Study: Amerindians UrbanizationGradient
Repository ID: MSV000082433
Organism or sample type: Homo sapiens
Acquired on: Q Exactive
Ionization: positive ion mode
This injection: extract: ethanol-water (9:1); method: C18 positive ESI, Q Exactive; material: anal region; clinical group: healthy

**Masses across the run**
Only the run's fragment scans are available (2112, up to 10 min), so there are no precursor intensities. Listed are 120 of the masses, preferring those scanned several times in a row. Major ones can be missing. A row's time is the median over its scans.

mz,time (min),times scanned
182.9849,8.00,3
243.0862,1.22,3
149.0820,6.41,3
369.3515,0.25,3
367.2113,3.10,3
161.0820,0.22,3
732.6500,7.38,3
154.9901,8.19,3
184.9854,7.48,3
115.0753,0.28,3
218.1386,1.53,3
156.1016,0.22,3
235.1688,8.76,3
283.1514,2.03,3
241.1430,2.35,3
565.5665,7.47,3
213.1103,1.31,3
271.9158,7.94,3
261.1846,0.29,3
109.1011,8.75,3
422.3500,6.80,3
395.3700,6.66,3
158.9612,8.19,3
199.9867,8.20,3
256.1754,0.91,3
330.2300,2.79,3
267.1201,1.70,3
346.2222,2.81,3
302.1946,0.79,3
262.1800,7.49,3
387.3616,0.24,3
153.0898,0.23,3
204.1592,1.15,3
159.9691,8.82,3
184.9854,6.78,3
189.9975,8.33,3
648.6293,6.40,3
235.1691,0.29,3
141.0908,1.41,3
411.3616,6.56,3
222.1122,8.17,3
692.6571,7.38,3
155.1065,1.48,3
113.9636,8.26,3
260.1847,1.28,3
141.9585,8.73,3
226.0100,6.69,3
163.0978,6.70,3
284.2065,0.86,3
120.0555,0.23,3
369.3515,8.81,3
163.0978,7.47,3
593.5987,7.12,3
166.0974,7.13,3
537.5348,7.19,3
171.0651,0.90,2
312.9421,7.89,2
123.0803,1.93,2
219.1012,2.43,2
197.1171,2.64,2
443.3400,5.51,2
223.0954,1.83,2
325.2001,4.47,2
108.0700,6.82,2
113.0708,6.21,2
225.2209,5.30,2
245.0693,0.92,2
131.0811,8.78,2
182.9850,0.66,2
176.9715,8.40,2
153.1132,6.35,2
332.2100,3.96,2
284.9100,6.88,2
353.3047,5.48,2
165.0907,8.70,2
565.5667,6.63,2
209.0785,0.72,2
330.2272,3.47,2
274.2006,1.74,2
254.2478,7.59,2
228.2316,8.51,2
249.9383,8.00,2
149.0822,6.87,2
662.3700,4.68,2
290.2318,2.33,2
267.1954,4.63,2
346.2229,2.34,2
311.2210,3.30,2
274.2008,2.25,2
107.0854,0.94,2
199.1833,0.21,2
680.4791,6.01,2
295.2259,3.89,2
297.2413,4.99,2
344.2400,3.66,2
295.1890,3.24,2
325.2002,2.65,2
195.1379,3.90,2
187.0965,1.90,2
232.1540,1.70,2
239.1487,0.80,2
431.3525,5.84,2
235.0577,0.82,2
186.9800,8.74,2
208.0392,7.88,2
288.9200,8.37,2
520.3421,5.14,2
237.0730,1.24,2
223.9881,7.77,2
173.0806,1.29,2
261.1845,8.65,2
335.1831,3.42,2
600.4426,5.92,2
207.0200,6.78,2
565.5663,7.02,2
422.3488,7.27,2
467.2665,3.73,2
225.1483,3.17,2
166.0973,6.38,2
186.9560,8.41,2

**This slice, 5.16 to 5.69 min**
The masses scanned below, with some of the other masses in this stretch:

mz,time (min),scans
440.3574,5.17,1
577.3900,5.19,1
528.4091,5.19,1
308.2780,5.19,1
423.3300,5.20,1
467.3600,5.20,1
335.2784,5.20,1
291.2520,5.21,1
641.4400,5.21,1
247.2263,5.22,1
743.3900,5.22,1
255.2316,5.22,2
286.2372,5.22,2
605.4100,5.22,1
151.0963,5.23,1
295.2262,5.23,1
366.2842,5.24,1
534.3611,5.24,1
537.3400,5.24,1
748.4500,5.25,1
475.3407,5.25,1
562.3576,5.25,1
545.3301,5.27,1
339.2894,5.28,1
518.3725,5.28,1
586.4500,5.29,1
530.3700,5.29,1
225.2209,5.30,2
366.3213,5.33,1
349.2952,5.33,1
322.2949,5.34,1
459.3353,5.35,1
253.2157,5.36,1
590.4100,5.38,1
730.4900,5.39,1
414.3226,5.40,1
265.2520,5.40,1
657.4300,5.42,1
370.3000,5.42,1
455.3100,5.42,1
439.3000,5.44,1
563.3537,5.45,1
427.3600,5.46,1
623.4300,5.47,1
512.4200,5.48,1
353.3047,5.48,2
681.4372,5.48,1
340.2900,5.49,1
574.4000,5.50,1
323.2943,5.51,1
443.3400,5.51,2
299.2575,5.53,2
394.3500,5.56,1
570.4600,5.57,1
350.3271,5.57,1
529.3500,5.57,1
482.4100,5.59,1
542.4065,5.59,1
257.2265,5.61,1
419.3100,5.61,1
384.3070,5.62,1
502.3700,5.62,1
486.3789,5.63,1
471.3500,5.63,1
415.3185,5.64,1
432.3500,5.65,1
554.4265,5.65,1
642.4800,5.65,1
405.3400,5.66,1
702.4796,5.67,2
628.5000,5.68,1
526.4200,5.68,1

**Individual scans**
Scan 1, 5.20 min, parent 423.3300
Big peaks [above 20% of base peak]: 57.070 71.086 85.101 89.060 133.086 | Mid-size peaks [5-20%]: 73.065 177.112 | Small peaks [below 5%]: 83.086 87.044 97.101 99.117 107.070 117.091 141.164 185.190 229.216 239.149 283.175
[M+H]+ of C22H46O7; a weak lead is CCCCCCCCCCOCCOCCOCCOCCOCCOCCO or something close to it. Likely class: Organooxygen compounds.
Peaks:
m/z 57.070 C4H9+
m/z 71.086 C5H11+
m/z 73.065 C4H9O+
m/z 85.101 C6H13+
m/z 89.060 C4H9O2+
m/z 177.112 C8H17O4+

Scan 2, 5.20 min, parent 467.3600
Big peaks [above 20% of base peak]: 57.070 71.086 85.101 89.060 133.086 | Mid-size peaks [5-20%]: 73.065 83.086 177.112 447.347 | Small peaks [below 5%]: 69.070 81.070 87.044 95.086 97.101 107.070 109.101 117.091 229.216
[M+H]+ of C24H50O8; a weak lead is CCCCCCCCCCOCCOCCOCCOCCOCCOCCOCCO or something close to it. Likely class: Organooxygen compounds.
Peaks:
m/z 57.070 C4H9+
m/z 71.086 C5H11+
m/z 73.065 C4H9O+
m/z 81.070 C6H9+
m/z 83.086 C6H11+
m/z 85.101 C6H13+
m/z 89.060 C4H9O2+
m/z 95.086 C7H11+
m/z 177.112 C8H17O4+

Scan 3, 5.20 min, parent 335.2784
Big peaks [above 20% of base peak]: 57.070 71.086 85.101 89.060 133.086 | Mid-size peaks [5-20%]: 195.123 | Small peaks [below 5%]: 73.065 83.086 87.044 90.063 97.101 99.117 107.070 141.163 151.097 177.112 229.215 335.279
[M+H]+ of C18H38O5; a weak lead is 2-[2-[2-(2-decoxyethoxy)ethoxy]ethoxy]ethanol, CCCCCCCCCCOCCOCCOCCOCCO or something close to it. Likely class: Organooxygen compounds.
Peaks:
m/z 57.070 C4H9+
m/z 71.086 C5H11+
m/z 85.101 C6H13+
m/z 107.070 C4H11O3+
m/z 151.097 C6H15O4+
m/z 195.123 C8H19O5+
m/z 335.279 precursor

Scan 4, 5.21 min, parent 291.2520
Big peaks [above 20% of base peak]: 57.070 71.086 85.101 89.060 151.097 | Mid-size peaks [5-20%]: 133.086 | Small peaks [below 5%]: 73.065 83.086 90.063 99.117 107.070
[M+H]+ of C16H34O4; a weak lead is 2-[2-(2-decoxyethoxy)ethoxy]ethanol, CCCCCCCCCCOCCOCCOCCO or something close to it. Likely class: Organooxygen compounds.
Peaks:
m/z 57.070 C4H9+
m/z 71.086 C5H11+
m/z 85.101 C6H13+
m/z 107.070 C4H11O3+
m/z 151.097 C6H15O4+

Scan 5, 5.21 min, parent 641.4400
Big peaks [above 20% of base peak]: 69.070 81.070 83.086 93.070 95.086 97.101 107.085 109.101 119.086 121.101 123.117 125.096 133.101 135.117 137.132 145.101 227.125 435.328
Best ion formula, uncertain: C39H61O7+. This ion alone may not settle the call.
Peaks:
m/z 69.070 C5H9+
m/z 81.070 C6H9+
m/z 83.086 C6H11+
m/z 93.070 C7H9+
m/z 95.086 C7H11+
m/z 97.101 C7H13+
m/z 107.085 C8H11+
m/z 109.101 C8H13+
m/z 119.086 C9H11+
m/z 123.117 C9H15+
m/z 135.117 C10H15+
m/z 137.132 C10H17+
m/z 145.101 C11H13+
m/z 435.328 C30H43O2+

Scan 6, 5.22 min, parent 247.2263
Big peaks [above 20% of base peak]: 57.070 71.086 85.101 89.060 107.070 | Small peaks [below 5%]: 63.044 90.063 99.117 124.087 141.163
[M+H]+ of C14H30O3; a weak lead is 2-(2-decoxyethoxy)ethanol, CCCCCCCCCCOCCOCCO or something close to it. Likely class: Organooxygen compounds.
Peaks:
m/z 57.070 C4H9+
m/z 71.086 C5H11+
m/z 85.101 C6H13+
m/z 107.070 C4H11O3+

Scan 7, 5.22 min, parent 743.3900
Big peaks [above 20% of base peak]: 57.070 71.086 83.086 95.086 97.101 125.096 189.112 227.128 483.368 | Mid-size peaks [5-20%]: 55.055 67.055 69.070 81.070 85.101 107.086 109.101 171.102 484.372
By mass alone: 109.101 C8H13+, 107.086 C8H11+, 97.101 C7H13+, 95.086 C7H11+, 85.101 C6H13+, 83.086 C6H11+, 81.070 C6H9+, 71.086 C5H11+, 69.070 C5H9+, 67.055 C5H7+, 57.070 C4H9+, 55.055 C4H7+.

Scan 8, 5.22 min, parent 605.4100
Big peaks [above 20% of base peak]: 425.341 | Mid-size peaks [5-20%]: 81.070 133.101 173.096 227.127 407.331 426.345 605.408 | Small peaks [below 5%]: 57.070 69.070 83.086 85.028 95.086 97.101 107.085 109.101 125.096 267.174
By mass alone: 81.070 C6H9+.

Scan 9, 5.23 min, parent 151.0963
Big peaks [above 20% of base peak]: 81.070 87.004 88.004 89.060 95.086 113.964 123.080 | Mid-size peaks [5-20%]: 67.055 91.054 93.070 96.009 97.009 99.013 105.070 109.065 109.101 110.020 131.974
Ion C6H15O4+, likely [M+H]+ of C6H14O4; structure open. Some main peaks are unassigned, so the spectrum may be mixed.

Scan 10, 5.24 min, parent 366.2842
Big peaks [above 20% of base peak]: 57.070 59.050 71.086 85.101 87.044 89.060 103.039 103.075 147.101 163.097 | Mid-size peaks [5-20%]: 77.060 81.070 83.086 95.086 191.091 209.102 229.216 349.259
[M+NH4]+ of C18H36O6; a weak lead is 2-[2-[2-(2-decoxyethoxy)ethoxy]ethoxy]acetic acid, CCCCCCCCCCOCCOCCOCCOCC(=O)O or something close to it.
Peaks:
m/z 57.070 C4H9+
m/z 59.050 C3H7O+
m/z 71.086 C5H11+
m/z 77.060 C3H9O2+
m/z 81.070 C6H9+
m/z 83.086 C6H11+
m/z 85.101 C6H13+
m/z 87.044 C4H7O2+
m/z 89.060 C4H9O2+
m/z 95.086 C7H11+
m/z 103.039 C4H7O3+
m/z 103.075 C5H11O2+
m/z 147.101 C7H15O3+
m/z 163.097 C7H15O4+
m/z 191.091 C8H15O5+
m/z 209.102 C8H17O6+
m/z 229.216 C14H29O2+
m/z 349.259 C18H37O6+
Ranked candidates for C18H36O6 [M+NH4]+:
38% 2-[2-[2-(2-decoxyethoxy)ethoxy]ethoxy]acetic acid, CCCCCCCCCCOCCOCCOCCOCC(=O)O
62% not listed

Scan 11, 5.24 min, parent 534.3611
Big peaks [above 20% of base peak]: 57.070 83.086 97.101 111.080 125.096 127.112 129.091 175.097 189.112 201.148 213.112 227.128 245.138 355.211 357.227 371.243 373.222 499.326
Ion C27H52NO9+, likely [M+NH4]+ of C27H48O9; structure open. A better scan would help confirm this.
Peaks:
m/z 57.070 C4H9+
m/z 83.086 C6H11+
m/z 97.101 C7H13+
m/z 111.080 C7H11O+
m/z 127.112 C8H15O+
m/z 129.091 C7H13O2+
m/z 175.097 C8H15O4+
m/z 189.112 C9H17O4+
m/z 201.148 C11H21O3+
m/z 213.112 C11H17O4+
m/z 227.128 C12H19O4+
m/z 245.138 C12H21O5+
m/z 357.227 C19H33O6+
m/z 371.243 C20H35O6+
m/z 373.222 C19H33O7+
m/z 499.326 C27H47O8+

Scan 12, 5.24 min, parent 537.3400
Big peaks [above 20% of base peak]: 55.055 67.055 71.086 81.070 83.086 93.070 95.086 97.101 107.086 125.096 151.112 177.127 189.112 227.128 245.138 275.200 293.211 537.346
Candidate ion formulas, none certain: C30H49O8+ 0.71; C28H50NaO8+ 0.12; C25H49N2O10+ 0.10. The first would be C30H48O8 as [M+H]+. Assuming C30H49O8+: assigned ions: 293.211 C18H29O3+, 275.200 C18H27O2+, 245.138 C12H21O5+, 227.128 C12H19O4+, 189.112 C9H17O4+, 177.127 C12H17O+, 151.112 C10H15O+, 107.086 C8H11+, 97.101 C7H13+, 95.086 C7H11+, 93.070 C7H9+, 83.086 C6H11+, 81.070 C6H9+, 71.086 C5H11+, 67.055 C5H7+, 55.055 C4H7+.

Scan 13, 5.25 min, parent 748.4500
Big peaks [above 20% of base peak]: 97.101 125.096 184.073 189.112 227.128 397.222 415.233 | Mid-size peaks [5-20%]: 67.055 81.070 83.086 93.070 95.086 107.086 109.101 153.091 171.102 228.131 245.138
By mass alone: 171.102 C9H15O3+, 109.101 C8H13+, 107.086 C8H11+, 97.101 C7H13+, 95.086 C7H11+, 93.070 C7H9+, 83.086 C6H11+, 81.070 C6H9+, 67.055 C5H7+.

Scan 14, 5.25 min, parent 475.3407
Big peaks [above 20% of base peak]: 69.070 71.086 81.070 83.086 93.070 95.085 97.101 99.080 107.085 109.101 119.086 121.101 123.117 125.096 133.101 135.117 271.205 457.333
Best ion formula, uncertain: C29H47O5+. Likely class: Prenol lipids. A better scan would help confirm this.
Peaks:
m/z 69.070 C5H9+
m/z 71.086 C5H11+
m/z 81.070 C6H9+
m/z 83.086 C6H11+
m/z 93.070 C7H9+
m/z 95.085 C7H11+
m/z 97.101 C7H13+
m/z 99.080 C6H11O+
m/z 107.085 C8H11+
m/z 109.101 C8H13+
m/z 119.086 C9H11+
m/z 123.117 C9H15+
m/z 135.117 C10H15+
m/z 271.205 C19H27O+
m/z 457.333 C29H45O4+

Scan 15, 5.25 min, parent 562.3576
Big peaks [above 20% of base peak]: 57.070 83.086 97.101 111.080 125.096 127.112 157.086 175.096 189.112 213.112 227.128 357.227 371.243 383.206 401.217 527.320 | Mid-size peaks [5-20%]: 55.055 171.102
Best ion formula, uncertain: C28H52NO10+.
Peaks:
m/z 55.055 C4H7+
m/z 57.070 C4H9+
m/z 83.086 C6H11+
m/z 97.101 C7H13+
m/z 111.080 C7H11O+
m/z 127.112 C8H15O+
m/z 157.086 C8H13O3+
m/z 171.102 C9H15O3+
m/z 175.096 C8H15O4+
m/z 189.112 C9H17O4+
m/z 213.112 C11H17O4+
m/z 227.128 C12H19O4+
m/z 357.227 C19H33O6+
m/z 371.243 C20H35O6+
m/z 401.217 C20H33O8+
m/z 527.320 C28H47O9+

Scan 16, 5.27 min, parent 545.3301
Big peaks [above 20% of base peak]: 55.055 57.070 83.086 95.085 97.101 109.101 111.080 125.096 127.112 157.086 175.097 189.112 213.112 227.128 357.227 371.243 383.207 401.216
Best ion formula, uncertain: C28H49O10+.
Peaks:
m/z 55.055 C4H7+
m/z 57.070 C4H9+
m/z 83.086 C6H11+
m/z 95.085 C7H11+
m/z 97.101 C7H13+
m/z 109.101 C8H13+
m/z 111.080 C7H11O+
m/z 127.112 C8H15O+
m/z 157.086 C8H13O3+
m/z 175.097 C8H15O4+
m/z 189.112 C9H17O4+
m/z 213.112 C11H17O4+
m/z 227.128 C12H19O4+
m/z 357.227 C19H33O6+
m/z 371.243 C20H35O6+
m/z 383.207 C20H31O7+
m/z 401.216 C20H33O8+

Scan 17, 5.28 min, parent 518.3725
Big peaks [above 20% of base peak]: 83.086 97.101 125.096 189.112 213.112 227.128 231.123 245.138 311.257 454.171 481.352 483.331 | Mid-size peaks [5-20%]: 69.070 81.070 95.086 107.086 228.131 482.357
By mass alone: 107.086 C8H11+, 97.101 C7H13+, 95.086 C7H11+, 83.086 C6H11+, 81.070 C6H9+, 69.070 C5H9+.

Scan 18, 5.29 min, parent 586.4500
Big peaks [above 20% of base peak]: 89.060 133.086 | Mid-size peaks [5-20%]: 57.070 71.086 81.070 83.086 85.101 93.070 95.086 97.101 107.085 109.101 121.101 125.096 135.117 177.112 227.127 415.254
[M+NH4]+ of C29H60O10; a weak lead is CCCCCCCCCCCOCCOCCOCCOCCOCCOCCOCCOCCOCCO or something close to it. Likely class: Organooxygen compounds. A better scan would help confirm this.
Peaks:
m/z 57.070 C4H9+
m/z 71.086 C5H11+
m/z 81.070 C6H9+
m/z 83.086 C6H11+
m/z 85.101 C6H13+
m/z 89.060 C4H9O2+
m/z 93.070 C7H9+
m/z 95.086 C7H11+
m/z 97.101 C7H13+
m/z 107.085 C8H11+
m/z 109.101 C8H13+
m/z 135.117 C10H15+
m/z 177.112 C8H17O4+
m/z 227.127 C12H19O4+
m/z 415.254 C18H39O10+

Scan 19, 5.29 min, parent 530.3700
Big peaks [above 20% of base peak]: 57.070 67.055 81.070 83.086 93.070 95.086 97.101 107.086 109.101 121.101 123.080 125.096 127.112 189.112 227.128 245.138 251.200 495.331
Best ion formula, uncertain: C28H52NO8+. This ion alone may not settle the call.
Peaks:
m/z 57.070 C4H9+
m/z 67.055 C5H7+
m/z 81.070 C6H9+
m/z 83.086 C6H11+
m/z 93.070 C7H9+
m/z 95.086 C7H11+
m/z 97.101 C7H13+
m/z 107.086 C8H11+
m/z 109.101 C8H13+
m/z 127.112 C8H15O+
m/z 189.112 C9H17O4+
m/z 227.128 C12H19O4+
m/z 245.138 C12H21O5+
m/z 251.200 C16H27O2+
m/z 495.331 C28H47O7+

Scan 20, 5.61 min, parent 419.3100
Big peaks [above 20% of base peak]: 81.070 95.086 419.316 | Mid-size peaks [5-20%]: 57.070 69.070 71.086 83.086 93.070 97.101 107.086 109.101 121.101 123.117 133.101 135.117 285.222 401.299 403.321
Best ion formula, uncertain: C24H44NaO4+. This ion alone may not settle the call.
Peaks:
m/z 57.070 C4H9+
m/z 69.070 C5H9+
m/z 71.086 C5H11+
m/z 81.070 C6H9+
m/z 83.086 C6H11+
m/z 93.070 C7H9+
m/z 95.086 C7H11+
m/z 97.101 C7H13+
m/z 107.086 C8H11+
m/z 109.101 C8H13+
m/z 123.117 C9H15+
m/z 135.117 C10H15+
m/z 419.316 precursor

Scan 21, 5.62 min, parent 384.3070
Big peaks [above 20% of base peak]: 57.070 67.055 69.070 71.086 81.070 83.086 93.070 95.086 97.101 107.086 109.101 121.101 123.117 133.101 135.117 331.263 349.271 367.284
Losses from the precursor: H2O + NH3 to 349.271. By mass alone: 135.117 C10H15+, 123.117 C9H15+, 109.101 C8H13+, 107.086 C8H11+, 97.101 C7H13+, 95.086 C7H11+, 93.070 C7H9+, 83.086 C6H11+, 81.070 C6H9+, 71.086 C5H11+, 69.070 C5H9+, 67.055 C5H7+, 57.070 C4H9+.

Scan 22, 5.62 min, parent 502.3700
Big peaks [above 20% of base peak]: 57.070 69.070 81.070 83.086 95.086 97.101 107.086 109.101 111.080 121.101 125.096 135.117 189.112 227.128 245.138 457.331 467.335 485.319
Best ion formula, uncertain: C27H52NO7+. A better scan would help confirm this.
Peaks:
m/z 57.070 C4H9+
m/z 69.070 C5H9+
m/z 81.070 C6H9+
m/z 83.086 C6H11+
m/z 95.086 C7H11+
m/z 97.101 C7H13+
m/z 107.086 C8H11+
m/z 109.101 C8H13+
m/z 111.080 C7H11O+
m/z 135.117 C10H15+
m/z 189.112 C9H17O4+
m/z 227.128 C12H19O4+
m/z 245.138 C12H21O5+
m/z 467.335 C27H47O6+
Ranked candidates for C27H48O7 [M+NH4]+:
10% CCCCCCCCCc1ccc(OCCOCCOCCOCCOCCOCCO)cc1
3% CCCCCCC(C)(C)c1ccc(OCCOCCOCCOCCOCCOCCO)cc1
87% not listed

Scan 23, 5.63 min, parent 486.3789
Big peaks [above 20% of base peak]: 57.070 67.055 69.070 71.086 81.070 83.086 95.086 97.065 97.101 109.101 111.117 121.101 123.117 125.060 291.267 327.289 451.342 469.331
Best ion formula, uncertain: C27H52NO6+.
Peaks:
m/z 57.070 C4H9+
m/z 67.055 C5H7+
m/z 69.070 C5H9+
m/z 71.086 C5H11+
m/z 81.070 C6H9+
m/z 83.086 C6H11+
m/z 95.086 C7H11+
m/z 97.065 C6H9O+
m/z 97.101 C7H13+
m/z 109.101 C8H13+
m/z 111.117 C8H15+
m/z 123.117 C9H15+
m/z 125.060 C7H9O2+
m/z 291.267 C20H35O+
m/z 327.289 C20H39O3+
m/z 451.342 C27H47O5+

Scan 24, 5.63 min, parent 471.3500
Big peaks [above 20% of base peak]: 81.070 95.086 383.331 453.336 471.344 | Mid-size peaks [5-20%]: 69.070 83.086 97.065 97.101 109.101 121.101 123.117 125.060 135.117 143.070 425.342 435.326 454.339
By mass alone: 135.117 C10H15+, 123.117 C9H15+, 109.101 C8H13+, 97.101 C7H13+, 95.086 C7H11+, 83.086 C6H11+, 81.070 C6H9+, 69.070 C5H9+.

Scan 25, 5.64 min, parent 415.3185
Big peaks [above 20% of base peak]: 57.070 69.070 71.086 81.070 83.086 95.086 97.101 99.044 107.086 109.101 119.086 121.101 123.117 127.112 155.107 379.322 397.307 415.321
Ion C27H43O3+, likely [M+H]+ of C27H42O3; structure open.
Peaks:
m/z 57.070 C4H9+
m/z 69.070 C5H9+
m/z 71.086 C5H11+
m/z 81.070 C6H9+
m/z 83.086 C6H11+
m/z 95.086 C7H11+
m/z 97.101 C7H13+
m/z 99.044 C5H7O2+
m/z 107.086 C8H11+
m/z 109.101 C8H13+
m/z 119.086 C9H11+
m/z 123.117 C9H15+
m/z 127.112 C8H15O+
m/z 155.107 C9H15O2+
m/z 415.321 precursor

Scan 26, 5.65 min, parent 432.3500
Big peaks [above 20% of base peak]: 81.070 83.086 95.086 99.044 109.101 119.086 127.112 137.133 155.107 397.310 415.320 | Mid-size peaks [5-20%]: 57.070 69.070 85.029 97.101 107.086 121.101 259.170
Candidate ion formulas, none certain: C24H50NO3S+ 0.58. Assuming C24H50NO3S+: fragments: 155.107 C9H15O2+, 137.133 C10H17+, 127.112 C8H15O+, 119.086 C9H11+, 109.101 C8H13+, 107.086 C8H11+, 99.044 C5H7O2+, 97.101 C7H13+, 95.086 C7H11+, 85.029 C4H5O2+, 83.086 C6H11+, 81.070 C6H9+, 69.070 C5H9+, 57.070 C4H9+.

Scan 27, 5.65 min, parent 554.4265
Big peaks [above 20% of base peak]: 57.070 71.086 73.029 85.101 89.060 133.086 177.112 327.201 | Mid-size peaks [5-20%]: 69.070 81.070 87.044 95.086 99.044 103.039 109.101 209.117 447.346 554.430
Ion C28H60NO9+, likely [M+NH4]+ of C28H56O9; structure open. A better scan would help confirm this.
Peaks:
m/z 57.070 C4H9+
m/z 69.070 C5H9+
m/z 71.086 C5H11+
m/z 73.029 C3H5O2+
m/z 81.070 C6H9+
m/z 85.101 C6H13+
m/z 87.044 C4H7O2+
m/z 89.060 C4H9O2+
m/z 95.086 C7H11+
m/z 99.044 C5H7O2+
m/z 103.039 C4H7O3+
m/z 109.101 C8H13+
m/z 177.112 C8H17O4+
m/z 209.117 C12H17O3+
m/z 327.201 C14H31O8+
m/z 554.430 precursor
Ranked candidates for C28H56O9 [M+NH4]+:
23% CCCCCCCCCCCCCC(=O)OCCOCCOCCOCCOCCOCCOCCO
77% not listed

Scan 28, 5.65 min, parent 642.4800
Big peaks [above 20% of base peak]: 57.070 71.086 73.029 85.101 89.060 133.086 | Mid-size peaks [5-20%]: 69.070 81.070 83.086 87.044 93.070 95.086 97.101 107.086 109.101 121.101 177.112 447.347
Ion C32H68NO11+, likely [M+NH4]+ of C32H64O11; structure open. A better scan would help confirm this.
Peaks:
m/z 57.070 C4H9+
m/z 69.070 C5H9+
m/z 71.086 C5H11+
m/z 73.029 C3H5O2+
m/z 81.070 C6H9+
m/z 83.086 C6H11+
m/z 85.101 C6H13+
m/z 87.044 C4H7O2+
m/z 89.060 C4H9O2+
m/z 93.070 C7H9+
m/z 95.086 C7H11+
m/z 97.101 C7H13+
m/z 107.086 C8H11+
m/z 109.101 C8H13+
m/z 177.112 C8H17O4+
Ranked candidates for C32H64O11 [M+NH4]+:
12% CCCCCCCCCCCCCOCCOCCOCCOCCOCCOCCOCCOCCOCCOC=O (in silico)
4% CCCCCCCCCCCCCOCCOCCOCCOCCOCCOCCOCCOCCOCCC(=O)O
84% not listed

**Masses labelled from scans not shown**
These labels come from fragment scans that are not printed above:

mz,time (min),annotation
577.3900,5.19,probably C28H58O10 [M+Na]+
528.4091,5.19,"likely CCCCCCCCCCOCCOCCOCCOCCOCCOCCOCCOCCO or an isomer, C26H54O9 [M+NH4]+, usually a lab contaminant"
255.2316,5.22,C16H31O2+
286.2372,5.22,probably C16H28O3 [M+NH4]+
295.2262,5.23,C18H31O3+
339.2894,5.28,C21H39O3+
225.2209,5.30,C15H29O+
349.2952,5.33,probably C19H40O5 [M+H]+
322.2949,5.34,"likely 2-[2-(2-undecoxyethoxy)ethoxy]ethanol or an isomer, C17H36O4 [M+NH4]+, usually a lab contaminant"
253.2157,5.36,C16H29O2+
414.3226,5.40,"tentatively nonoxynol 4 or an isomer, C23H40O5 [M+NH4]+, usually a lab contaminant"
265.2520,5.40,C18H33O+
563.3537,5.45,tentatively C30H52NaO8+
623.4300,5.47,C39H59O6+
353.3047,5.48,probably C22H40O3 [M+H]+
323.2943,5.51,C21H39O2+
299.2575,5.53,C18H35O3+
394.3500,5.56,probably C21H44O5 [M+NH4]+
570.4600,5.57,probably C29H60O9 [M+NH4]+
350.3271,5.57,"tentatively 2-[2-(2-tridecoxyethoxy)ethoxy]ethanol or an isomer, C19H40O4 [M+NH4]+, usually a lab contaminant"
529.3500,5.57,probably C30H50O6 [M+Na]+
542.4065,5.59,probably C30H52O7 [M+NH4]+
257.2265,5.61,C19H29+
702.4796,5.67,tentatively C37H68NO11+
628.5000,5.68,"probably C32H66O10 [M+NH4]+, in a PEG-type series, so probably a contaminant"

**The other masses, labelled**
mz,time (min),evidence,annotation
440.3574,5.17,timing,"probably [M+NH4]+ of the molecule that gives 423.3300 (tentatively CCCCCCCCCCOCCOCCOCCOCCOCCOCCO or an isomer), usually a lab contaminant"
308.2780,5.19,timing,"probably [M+NH4]+ of the molecule that gives 291.2520 (tentatively 2-[2-(2-decoxyethoxy)ethoxy]ethanol or an isomer), usually a lab contaminant"
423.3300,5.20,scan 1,"tentatively CCCCCCCCCCOCCOCCOCCOCCOCCOCCO or an isomer, C22H46O7 [M+H]+, usually a lab contaminant"
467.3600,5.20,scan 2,"tentatively CCCCCCCCCCOCCOCCOCCOCCOCCOCCOCCO or an isomer, C24H50O8 [M+H]+, usually a lab contaminant"
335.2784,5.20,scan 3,"tentatively 2-[2-[2-(2-decoxyethoxy)ethoxy]ethoxy]ethanol or an isomer, C18H38O5 [M+H]+, usually a lab contaminant"
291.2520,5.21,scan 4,"tentatively 2-[2-(2-decoxyethoxy)ethoxy]ethanol or an isomer, C16H34O4 [M+H]+, usually a lab contaminant"
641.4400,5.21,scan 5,tentatively C39H61O7+
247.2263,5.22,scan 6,"tentatively 2-(2-decoxyethoxy)ethanol or an isomer, C14H30O3 [M+H]+, usually a lab contaminant"
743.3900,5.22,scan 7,unassigned
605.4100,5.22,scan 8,unassigned
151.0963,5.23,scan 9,probably C6H14O4 [M+H]+ (the spectrum may be mixed)
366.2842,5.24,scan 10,"tentatively 2-[2-[2-(2-decoxyethoxy)ethoxy]ethoxy]acetic acid or an isomer, C18H36O6 [M+NH4]+, usually a lab contaminant"
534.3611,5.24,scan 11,probably C27H48O9 [M+NH4]+
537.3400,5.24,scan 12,unassigned
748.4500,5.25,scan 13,unassigned
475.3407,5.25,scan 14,tentatively C29H47O5+
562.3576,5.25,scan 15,tentatively C28H52NO10+
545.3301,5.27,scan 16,tentatively C28H49O10+
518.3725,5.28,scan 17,unassigned
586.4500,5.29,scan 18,"tentatively CCCCCCCCCCCOCCOCCOCCOCCOCCOCCOCCOCCOCCO or an isomer, C29H60O10 [M+NH4]+, usually a lab contaminant"
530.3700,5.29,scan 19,tentatively C28H52NO8+
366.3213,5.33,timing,probably [M+NH4]+ of the molecule that gives 349.2952 (C19H40O5)
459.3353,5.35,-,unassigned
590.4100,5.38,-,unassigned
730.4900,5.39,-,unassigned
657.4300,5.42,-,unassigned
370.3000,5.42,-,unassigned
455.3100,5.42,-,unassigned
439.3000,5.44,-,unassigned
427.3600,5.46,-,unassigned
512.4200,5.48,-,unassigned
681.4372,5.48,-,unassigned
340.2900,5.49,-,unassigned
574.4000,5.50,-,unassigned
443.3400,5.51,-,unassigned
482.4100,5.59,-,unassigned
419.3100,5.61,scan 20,tentatively C24H44NaO4+
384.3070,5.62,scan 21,unassigned
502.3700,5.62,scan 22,tentatively C27H52NO7+
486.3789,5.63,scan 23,tentatively C27H52NO6+
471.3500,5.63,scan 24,unassigned
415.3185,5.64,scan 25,probably C27H42O3 [M+H]+
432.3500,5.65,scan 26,unassigned
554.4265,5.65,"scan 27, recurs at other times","probably C28H56O9 [M+NH4]+ (perhaps background, or a peak's tail)"
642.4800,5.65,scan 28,probably C32H64O11 [M+NH4]+
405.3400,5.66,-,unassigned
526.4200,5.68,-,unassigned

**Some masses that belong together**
- At 5.20 min, 2 masses probably come from one molecule, tentatively CCCCCCCCCCOCCOCCOCCOCCOCCOCCO or an isomer (C22H46O7), usually a lab contaminant: 423.3300 [M+H]+ and 440.3574 [M+NH4]+.
- At 5.21 min, 2 masses probably come from one molecule, tentatively 2-[2-(2-decoxyethoxy)ethoxy]ethanol or an isomer (C16H34O4), usually a lab contaminant: 291.2520 [M+H]+ and 308.2780 [M+NH4]+.
- At 5.33 min, 2 masses probably come from one molecule, C19H40O5: 349.2952 [M+H]+ and 366.3213 [M+NH4]+.